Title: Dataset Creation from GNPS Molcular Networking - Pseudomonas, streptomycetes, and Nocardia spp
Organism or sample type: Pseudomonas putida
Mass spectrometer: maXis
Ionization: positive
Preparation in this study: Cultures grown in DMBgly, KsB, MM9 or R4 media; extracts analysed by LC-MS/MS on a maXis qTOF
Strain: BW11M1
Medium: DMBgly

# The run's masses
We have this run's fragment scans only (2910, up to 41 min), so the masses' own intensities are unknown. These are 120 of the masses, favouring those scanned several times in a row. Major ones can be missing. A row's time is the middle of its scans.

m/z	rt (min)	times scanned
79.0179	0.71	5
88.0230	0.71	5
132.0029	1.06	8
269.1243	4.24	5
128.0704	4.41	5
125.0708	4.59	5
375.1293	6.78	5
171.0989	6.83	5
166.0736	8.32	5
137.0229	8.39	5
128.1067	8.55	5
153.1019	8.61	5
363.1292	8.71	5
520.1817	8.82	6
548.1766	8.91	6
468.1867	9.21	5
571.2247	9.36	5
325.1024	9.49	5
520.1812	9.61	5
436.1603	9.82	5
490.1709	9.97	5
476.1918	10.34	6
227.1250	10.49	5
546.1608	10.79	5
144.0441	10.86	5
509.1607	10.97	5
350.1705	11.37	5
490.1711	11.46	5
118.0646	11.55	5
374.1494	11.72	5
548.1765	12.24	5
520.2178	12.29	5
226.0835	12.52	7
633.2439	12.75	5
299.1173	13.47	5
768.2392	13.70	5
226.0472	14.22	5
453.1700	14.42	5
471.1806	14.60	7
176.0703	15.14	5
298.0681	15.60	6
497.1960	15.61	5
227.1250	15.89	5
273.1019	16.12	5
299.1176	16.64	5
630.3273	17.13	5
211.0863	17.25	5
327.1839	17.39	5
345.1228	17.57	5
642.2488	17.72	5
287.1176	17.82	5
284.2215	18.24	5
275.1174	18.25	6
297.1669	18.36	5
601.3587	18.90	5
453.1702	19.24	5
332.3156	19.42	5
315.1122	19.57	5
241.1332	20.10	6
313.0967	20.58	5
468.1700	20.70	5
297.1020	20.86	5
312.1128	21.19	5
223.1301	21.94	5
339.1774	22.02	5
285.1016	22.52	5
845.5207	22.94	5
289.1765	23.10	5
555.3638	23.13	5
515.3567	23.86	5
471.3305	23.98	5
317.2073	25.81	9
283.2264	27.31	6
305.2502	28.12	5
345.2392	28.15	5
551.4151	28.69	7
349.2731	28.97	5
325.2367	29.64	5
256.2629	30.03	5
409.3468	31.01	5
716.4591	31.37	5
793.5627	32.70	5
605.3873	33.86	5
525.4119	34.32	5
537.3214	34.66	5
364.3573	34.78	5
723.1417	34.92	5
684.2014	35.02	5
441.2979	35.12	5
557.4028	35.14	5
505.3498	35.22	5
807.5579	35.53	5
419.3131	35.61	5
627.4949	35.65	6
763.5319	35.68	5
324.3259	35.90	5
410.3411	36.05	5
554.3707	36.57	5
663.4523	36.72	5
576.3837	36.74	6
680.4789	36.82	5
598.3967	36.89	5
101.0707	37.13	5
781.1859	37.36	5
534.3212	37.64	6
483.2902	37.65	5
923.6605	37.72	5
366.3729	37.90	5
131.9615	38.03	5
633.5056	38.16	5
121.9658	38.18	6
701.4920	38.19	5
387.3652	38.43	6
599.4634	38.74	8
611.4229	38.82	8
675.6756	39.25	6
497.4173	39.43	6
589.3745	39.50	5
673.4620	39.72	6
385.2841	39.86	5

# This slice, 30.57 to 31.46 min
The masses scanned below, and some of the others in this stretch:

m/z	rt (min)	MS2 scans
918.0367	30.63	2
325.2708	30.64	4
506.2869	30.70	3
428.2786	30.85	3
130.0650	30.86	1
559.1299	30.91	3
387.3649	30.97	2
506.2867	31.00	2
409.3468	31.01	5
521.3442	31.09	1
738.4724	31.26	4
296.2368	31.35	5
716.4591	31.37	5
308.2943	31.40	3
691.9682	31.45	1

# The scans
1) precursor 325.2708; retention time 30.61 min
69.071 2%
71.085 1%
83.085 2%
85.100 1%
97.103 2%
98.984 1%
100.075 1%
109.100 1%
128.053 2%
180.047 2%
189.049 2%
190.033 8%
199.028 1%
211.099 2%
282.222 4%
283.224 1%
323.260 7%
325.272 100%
Ion formula probably C18H38NaO3+. This ion alone may not settle the call.

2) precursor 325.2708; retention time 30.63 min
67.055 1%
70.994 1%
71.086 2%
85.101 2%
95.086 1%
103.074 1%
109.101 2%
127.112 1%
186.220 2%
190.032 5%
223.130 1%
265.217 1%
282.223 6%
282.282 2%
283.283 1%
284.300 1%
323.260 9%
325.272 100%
By mass alone: 109.101 C8H13+, 95.086 C7H11+, 85.101 C6H13+, 71.086 C5H11+, 67.055 C5H7+. No confident formula. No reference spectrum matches.

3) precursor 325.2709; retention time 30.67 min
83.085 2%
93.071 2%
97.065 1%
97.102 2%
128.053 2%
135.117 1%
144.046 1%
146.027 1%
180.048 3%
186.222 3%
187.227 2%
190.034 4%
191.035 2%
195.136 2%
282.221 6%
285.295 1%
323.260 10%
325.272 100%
Composition C18H38NaO3+; not identified further. This ion alone may not settle the call.

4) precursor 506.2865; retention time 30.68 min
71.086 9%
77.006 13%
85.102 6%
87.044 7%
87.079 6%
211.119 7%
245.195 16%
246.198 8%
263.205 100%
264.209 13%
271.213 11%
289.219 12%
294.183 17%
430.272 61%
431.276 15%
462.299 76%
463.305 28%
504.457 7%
Neutral losses: CO2 to 462.299. By mass alone: 87.044 C4H7O2+, 85.102 C6H13+, 71.086 C5H11+. No confident formula. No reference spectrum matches.

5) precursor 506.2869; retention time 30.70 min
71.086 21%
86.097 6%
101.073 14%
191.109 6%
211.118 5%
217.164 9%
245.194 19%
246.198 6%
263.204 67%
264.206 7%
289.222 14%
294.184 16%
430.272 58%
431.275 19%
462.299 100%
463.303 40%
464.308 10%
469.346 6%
Neutral losses: CO2 to 462.299. By mass alone: 71.086 C5H11+. No confident formula. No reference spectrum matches.

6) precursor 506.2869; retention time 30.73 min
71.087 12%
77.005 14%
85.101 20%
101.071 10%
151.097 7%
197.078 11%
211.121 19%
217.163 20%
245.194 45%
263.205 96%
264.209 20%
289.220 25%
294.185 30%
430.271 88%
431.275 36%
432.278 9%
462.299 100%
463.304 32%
Neutral losses: CO2 to 462.299. By mass alone: 151.097 C6H15O4+, 101.071 C4H9N2O+, 85.101 C6H13+. No confident formula. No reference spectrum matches.

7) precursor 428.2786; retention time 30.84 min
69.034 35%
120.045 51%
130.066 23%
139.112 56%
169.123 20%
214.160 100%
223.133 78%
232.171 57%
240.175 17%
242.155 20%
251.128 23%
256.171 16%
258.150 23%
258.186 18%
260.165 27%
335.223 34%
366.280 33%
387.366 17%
C26H38NO4+; most likely C26H37NO4 as [M+H]+. No structure assigned. Confidence 0.88.
Annotated peaks: 69.034: C4H5O+; 120.045: C7H6NO+; 130.066: C9H8N+; 139.112: C9H15O+; 169.123: C10H17O2+; 214.160: C15H20N+; 223.133: C13H19O3+; 232.171: C15H22NO+ loss of C11H16O3; 240.175: C17H22N+ loss of C9H16O4; 242.155: C16H20NO+ loss of C10H18O3; 251.128: C14H19O4+ loss of C12H19N; 256.171: C17H22NO+ loss of C9H16O3; 258.150: C16H20NO2+ loss of C10H18O2; 258.186: C17H24NO+ loss of C9H14O3; 260.165: C16H22NO2+ loss of C10H16O2; 335.223: C20H31O4+ loss of C6H7N; 366.280: C25H36NO+ loss of CH2O3

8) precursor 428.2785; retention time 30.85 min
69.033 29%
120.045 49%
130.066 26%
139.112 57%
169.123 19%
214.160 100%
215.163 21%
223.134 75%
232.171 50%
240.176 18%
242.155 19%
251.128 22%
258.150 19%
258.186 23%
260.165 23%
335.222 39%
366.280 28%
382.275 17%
C26H38NO4+; most likely C26H37NO4 as [M+H]+. No structure assigned. Confidence 0.88.
Annotated peaks: 69.033: C4H5O+; 120.045: C7H6NO+; 130.066: C9H8N+; 139.112: C9H15O+; 169.123: C10H17O2+; 214.160: C15H20N+; 223.134: C13H19O3+; 232.171: C15H22NO+ loss of C11H16O3; 240.176: C17H22N+ loss of C9H16O4; 242.155: C16H20NO+ loss of C10H18O3; 251.128: C14H19O4+ loss of C12H19N; 258.150: C16H20NO2+ loss of C10H18O2; 258.186: C17H24NO+ loss of C9H14O3; 260.165: C16H22NO2+ loss of C10H16O2; 335.222: C20H31O4+ loss of C6H7N; 366.280: C25H36NO+ loss of CH2O3; 382.275: C25H36NO2+ loss of CH2O2

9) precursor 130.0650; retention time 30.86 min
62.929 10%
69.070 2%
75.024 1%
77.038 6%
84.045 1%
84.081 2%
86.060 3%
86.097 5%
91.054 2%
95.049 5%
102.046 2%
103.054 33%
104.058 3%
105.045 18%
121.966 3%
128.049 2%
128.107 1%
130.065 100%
Composition C9H8N+; not identified further. Confidence 0.99.
Annotated peaks: 77.038: C6H5+ loss of C3H3N; 91.054: C7H7+ loss of C2HN; 103.054: C8H7+ loss of HCN; 130.065: C9H8N+ precursor

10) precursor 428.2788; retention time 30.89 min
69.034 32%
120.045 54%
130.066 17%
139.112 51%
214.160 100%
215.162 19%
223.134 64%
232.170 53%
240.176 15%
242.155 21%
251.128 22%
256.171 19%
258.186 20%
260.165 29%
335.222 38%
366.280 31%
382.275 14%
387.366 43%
C26H38NO4+; most likely C26H37NO4 as [M+H]+. No structure assigned. Confidence 0.88.
Annotated peaks: 69.034: C4H5O+; 120.045: C7H6NO+; 130.066: C9H8N+; 139.112: C9H15O+; 214.160: C15H20N+; 223.134: C13H19O3+; 232.170: C15H22NO+ loss of C11H16O3; 240.176: C17H22N+ loss of C9H16O4; 251.128: C14H19O4+ loss of C12H19N; 258.186: C17H24NO+ loss of C9H14O3; 260.165: C16H22NO2+ loss of C10H16O2; 335.222: C20H31O4+ loss of C6H7N; 366.280: C25H36NO+ loss of CH2O3; 382.275: C25H36NO2+ loss of CH2O2

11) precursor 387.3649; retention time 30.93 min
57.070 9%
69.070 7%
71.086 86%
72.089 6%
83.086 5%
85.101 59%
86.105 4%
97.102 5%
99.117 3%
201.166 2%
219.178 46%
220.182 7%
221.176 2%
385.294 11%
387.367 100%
C24H51OS+; most likely C24H50OS as [M+H]+. No structure assigned. Confidence 0.83.
Chance of each structure for C24H50OS [M+H]+: 0.30 1-dodecylsulfinyldodecane, CCCCCCCCCCCCS(=O)CCCCCCCCCCCC; 0.06 5-dodecan-5-ylsulfinyldodecane, CCCCCCCC(CCCC)S(=O)C(CCCC)CCCCCCC; 0.64 something else
Annotated peaks: 57.070: C4H9+; 69.070: C5H9+; 71.086: C5H11+; 83.086: C6H11+; 85.101: C6H13+; 97.102: C7H13+; 219.178: C12H27OS+ loss of C12H24; 387.367: C24H51OS+ precursor

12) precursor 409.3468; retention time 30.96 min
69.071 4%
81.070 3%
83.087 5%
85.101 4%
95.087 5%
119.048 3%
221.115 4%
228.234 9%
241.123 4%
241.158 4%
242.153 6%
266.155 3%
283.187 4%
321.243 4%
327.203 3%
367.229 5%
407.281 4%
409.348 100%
Elutes with scan 11, and together they fit one molecule, C24H50OS, as [M+H]+ there and [M+Na]+ here. The ion is then C24H50NaOS+.

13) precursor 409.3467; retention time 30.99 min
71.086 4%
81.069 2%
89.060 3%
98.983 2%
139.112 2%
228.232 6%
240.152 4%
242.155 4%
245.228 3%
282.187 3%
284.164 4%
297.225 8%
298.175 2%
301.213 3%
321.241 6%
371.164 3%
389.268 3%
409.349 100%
Elutes with scan 11, and together they fit one molecule, C24H50OS, as [M+H]+ there and [M+Na]+ here. So this ion is probably C24H50NaOS+.

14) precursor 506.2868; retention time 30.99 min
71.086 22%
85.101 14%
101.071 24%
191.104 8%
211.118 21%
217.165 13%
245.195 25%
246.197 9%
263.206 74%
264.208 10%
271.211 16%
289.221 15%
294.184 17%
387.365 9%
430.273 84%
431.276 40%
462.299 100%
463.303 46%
Neutral losses: CO2 to 462.299. By mass alone: 101.071 C4H9N2O+, 85.101 C6H13+, 71.086 C5H11+. No confident formula. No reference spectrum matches.

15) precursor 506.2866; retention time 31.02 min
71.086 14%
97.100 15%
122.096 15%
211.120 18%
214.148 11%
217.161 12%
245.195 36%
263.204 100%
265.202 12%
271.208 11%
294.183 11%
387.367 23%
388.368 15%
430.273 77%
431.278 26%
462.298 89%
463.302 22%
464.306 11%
Neutral losses: CO2 to 462.298. By mass alone: 122.096 C8H12N+, 71.086 C5H11+. No confident formula. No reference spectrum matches.

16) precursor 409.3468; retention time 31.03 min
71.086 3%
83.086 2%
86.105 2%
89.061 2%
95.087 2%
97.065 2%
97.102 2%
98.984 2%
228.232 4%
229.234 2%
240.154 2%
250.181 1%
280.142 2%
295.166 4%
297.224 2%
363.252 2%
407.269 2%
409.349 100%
Elutes with scan 11, and together they fit one molecule, C24H50OS, as [M+H]+ there and [M+Na]+ here. So this ion is probably C24H50NaOS+.

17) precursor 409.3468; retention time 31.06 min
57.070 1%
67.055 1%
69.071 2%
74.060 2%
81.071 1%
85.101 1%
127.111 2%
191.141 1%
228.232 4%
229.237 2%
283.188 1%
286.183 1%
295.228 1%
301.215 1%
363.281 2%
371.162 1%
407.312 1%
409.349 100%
Elutes with scan 11, and the two masses fit one molecule, C24H50OS, as [M+H]+ there and [M+Na]+ here. So this ion is probably C24H50NaOS+.

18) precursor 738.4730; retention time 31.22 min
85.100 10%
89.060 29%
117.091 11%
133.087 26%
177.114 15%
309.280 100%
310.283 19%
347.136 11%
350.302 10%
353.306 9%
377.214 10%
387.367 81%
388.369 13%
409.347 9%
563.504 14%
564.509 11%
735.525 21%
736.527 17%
By mass alone: 117.091 C6H13O2+, 89.060 C4H9O2+. Commonly read as 89.060 (polyethylene glycol unit), though other structures fit. No confident formula. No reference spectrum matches.

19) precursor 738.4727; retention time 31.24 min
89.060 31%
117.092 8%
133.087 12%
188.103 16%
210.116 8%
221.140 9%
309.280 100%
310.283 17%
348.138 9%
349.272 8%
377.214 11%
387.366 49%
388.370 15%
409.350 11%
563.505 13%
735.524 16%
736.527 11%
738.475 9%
By mass alone: 117.092 C6H13O2+, 89.060 C4H9O2+. Commonly read as 89.060 (polyethylene glycol unit), though other structures fit. No confident formula. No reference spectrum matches.

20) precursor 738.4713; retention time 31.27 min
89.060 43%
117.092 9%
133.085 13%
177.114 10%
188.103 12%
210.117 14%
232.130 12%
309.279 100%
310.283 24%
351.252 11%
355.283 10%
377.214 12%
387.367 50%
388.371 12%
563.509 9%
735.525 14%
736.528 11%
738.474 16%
By mass alone: 117.092 C6H13O2+, 89.060 C4H9O2+. Commonly read as 89.060 (polyethylene glycol unit), though other structures fit. No confident formula. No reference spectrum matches.

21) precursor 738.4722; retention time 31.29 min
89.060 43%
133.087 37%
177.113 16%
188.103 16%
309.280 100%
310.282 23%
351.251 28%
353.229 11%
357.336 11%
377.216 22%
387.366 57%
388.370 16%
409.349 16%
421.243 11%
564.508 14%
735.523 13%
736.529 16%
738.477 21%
By mass alone: 133.087 C6H13O3+, 89.060 C4H9O2+. Commonly read as 133.087 (polyethylene glycol unit), 89.060 (polyethylene glycol unit), though other structures fit. No confident formula. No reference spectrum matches.

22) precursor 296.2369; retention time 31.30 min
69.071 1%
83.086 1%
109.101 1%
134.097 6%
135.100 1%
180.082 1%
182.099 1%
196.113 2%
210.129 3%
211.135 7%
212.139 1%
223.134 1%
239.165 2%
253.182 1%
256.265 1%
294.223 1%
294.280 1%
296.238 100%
C21H30N+; most likely C21H29N as [M+H]+. No structure assigned. Confidence 0.88.
Annotated peaks: 69.071: C5H9+; 83.086: C6H11+; 109.101: C8H13+ loss of C13H17N; 134.097: C9H12N+ loss of C12H18; 196.113: C14H14N+ loss of C7H16; 211.135: C15H17N+•; 296.238: C21H30N+ precursor

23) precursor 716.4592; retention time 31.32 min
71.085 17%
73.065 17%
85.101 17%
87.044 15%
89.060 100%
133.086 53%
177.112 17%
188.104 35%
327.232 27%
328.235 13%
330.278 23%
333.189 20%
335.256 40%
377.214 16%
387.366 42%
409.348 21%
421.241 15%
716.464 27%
Tentatively CCCCCCCCC=CCCCCCCCCOCCOCCOCCOCCOCCOCCOCCOC(=O)CS(=O)(=O)O or a related isomer (C34H66O12S, [M+NH4]+). Confidence 0.68.
Annotated peaks: 71.085: C5H11+; 73.065: C4H9O+; 85.101: C6H13+; 87.044: C4H7O2+; 89.060: C4H9O2+; 133.086: C6H13O3+; 177.112: C8H17O4+; 327.232: C22H31O2+; 333.189: C20H29O2S+; 377.214: C22H33O3S+; 387.366: C24H51OS+; 716.464: C34H70NO12S+ precursor

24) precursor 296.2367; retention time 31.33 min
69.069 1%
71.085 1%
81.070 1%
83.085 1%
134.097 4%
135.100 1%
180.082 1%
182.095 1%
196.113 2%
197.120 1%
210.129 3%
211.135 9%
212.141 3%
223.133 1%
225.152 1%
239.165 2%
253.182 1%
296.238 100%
C21H30N+; most likely C21H29N as [M+H]+. No structure assigned. Confidence 0.90.
Annotated peaks: 71.085: C5H11+; 81.070: C6H9+; 83.085: C6H11+; 134.097: C9H12N+ loss of C12H18; 196.113: C14H14N+ loss of C7H16; 197.120: C14H15N+•; 210.129: C15H16N+ loss of C6H14; 211.135: C15H17N+•; 296.238: C21H30N+ precursor

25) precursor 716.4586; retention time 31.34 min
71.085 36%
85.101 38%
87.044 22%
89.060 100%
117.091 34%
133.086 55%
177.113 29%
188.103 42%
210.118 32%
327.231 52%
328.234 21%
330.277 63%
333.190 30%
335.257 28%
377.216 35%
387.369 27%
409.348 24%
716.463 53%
Ion formula probably C34H70NO12S+. Confidence 0.50.
Annotated peaks: 71.085: C5H11+; 85.101: C6H13+; 87.044: C4H7O2+; 89.060: C4H9O2+; 117.091: C6H13O2+; 133.086: C6H13O3+; 177.113: C8H17O4+; 327.231: C22H31O2+; 333.190: C16H29O7+; 335.257: C21H35O3+; 377.216: C22H33O3S+; 716.463: C34H70NO12S+ precursor

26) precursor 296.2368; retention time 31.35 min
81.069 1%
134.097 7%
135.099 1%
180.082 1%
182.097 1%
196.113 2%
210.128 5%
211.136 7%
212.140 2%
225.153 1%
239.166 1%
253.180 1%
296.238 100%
C21H30N+; most likely C21H29N as [M+H]+. No structure assigned. Confidence 0.90.
Annotated peaks: 81.069: C6H9+; 134.097: C9H12N+ loss of C12H18; 182.097: C13H12N+ loss of C8H18; 196.113: C14H14N+ loss of C7H16; 210.128: C15H16N+ loss of C6H14; 211.136: C15H17N+•; 296.238: C21H30N+ precursor

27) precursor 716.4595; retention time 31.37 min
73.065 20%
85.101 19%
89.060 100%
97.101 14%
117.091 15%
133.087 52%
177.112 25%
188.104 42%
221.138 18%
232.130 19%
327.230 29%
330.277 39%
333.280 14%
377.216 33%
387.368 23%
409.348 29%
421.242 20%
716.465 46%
Ion formula probably C34H70NO12S+. Confidence 0.50.
Annotated peaks: 73.065: C4H9O+; 85.101: C6H13+; 89.060: C4H9O2+; 97.101: C7H13+; 117.091: C6H13O2+; 133.087: C6H13O3+; 177.112: C8H17O4+; 221.138: C10H21O5+; 333.280: C22H37O2+; 377.216: C22H33O3S+; 387.368: C24H51OS+; 716.465: C34H70NO12S+ precursor

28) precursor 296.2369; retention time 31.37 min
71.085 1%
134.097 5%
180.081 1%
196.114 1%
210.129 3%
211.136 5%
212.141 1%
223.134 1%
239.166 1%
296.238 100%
C21H30N+; most likely C21H29N as [M+H]+. No structure assigned. Confidence 0.90.
Annotated peaks: 71.085: C5H11+; 134.097: C9H12N+ loss of C12H18; 210.129: C15H16N+ loss of C6H14; 211.136: C15H17N+•; 296.238: C21H30N+ precursor

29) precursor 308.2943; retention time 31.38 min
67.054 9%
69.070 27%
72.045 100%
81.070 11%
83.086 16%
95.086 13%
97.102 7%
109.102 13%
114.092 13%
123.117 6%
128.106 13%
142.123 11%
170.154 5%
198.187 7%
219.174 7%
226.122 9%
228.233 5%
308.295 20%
A weak lead: FA 18:2 amide of dimethylamine, C20H37NO, [M+H]+. Confidence 0.59.
Annotated peaks: 67.054: C5H7+; 69.070: C5H9+; 72.045: C3H6NO+; 81.070: C6H9+; 83.086: C6H11+; 95.086: C7H11+; 97.102: C7H13+; 109.102: C8H13+ loss of C12H25NO; 114.092: C6H12NO+ loss of C14H26; 123.117: C9H15+ loss of C11H23NO; 128.106: C7H14NO+ loss of C13H24; 142.123: C8H16NO+ loss of C12H22; 170.154: C10H20NO+ loss of C10H18; 228.233: C14H30NO+ loss of C6H8; 308.295: C20H38NO+ precursor

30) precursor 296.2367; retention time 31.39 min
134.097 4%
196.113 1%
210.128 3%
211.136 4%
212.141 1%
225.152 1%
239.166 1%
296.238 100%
C21H30N+; most likely C21H29N as [M+H]+. No structure assigned. Confidence 0.91.
Annotated peaks: 134.097: C9H12N+ loss of C12H18; 196.113: C14H14N+ loss of C7H16; 210.128: C15H16N+ loss of C6H14; 211.136: C15H17N+•; 225.152: C16H19N+•; 296.238: C21H30N+ precursor

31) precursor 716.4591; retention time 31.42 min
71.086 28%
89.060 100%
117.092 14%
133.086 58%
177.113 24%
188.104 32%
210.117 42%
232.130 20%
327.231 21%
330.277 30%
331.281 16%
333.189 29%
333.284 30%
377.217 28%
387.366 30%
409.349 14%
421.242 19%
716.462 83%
Ion formula probably C34H70NO12S+. Confidence 0.50.
Annotated peaks: 71.086: C5H11+; 89.060: C4H9O2+; 117.092: C6H13O2+; 133.086: C6H13O3+; 177.113: C8H17O4+; 210.117: C8H20NO3S+; 327.231: C22H31O2+; 333.189: C20H29O2S+; 333.284: C19H41O2S+; 387.366: C24H51OS+; 716.462: C34H70NO12S+ precursor

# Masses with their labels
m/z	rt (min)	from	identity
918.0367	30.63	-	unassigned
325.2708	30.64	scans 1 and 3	tentatively C18H38NaO3+
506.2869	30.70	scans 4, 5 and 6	unassigned
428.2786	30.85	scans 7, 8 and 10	probably C26H37NO4 [M+H]+
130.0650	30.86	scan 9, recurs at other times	C9H8N+ (perhaps background, or a peak's tail)
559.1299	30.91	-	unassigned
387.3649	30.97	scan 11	probably C24H50OS [M+H]+
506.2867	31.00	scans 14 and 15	unassigned
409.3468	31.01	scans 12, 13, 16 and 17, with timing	probably [M+Na]+ of the molecule that gives 387.3649 (C24H50OS)
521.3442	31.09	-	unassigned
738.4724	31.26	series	probably a PEG-type polymer or detergent, in a series 44.026 Da apart in neutral mass
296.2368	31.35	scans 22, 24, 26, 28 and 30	probably C21H29N [M+H]+
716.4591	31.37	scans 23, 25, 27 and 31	tentatively CCCCCCCCC=CCCCCCCCCOCCOCCOCCOCCOCCOCCOCCOC(=O)CS(=O)(=O)O or an isomer, C34H66O12S [M+NH4]+, usually a lab contaminant
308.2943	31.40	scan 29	tentatively FA 18:2 amide of dimethylamine, C20H37NO [M+H]+
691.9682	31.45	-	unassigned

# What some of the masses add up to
- At 30.97 min, 2 masses probably come from one molecule, C24H50OS: 387.3649 [M+H]+ and 409.3468 [M+Na]+.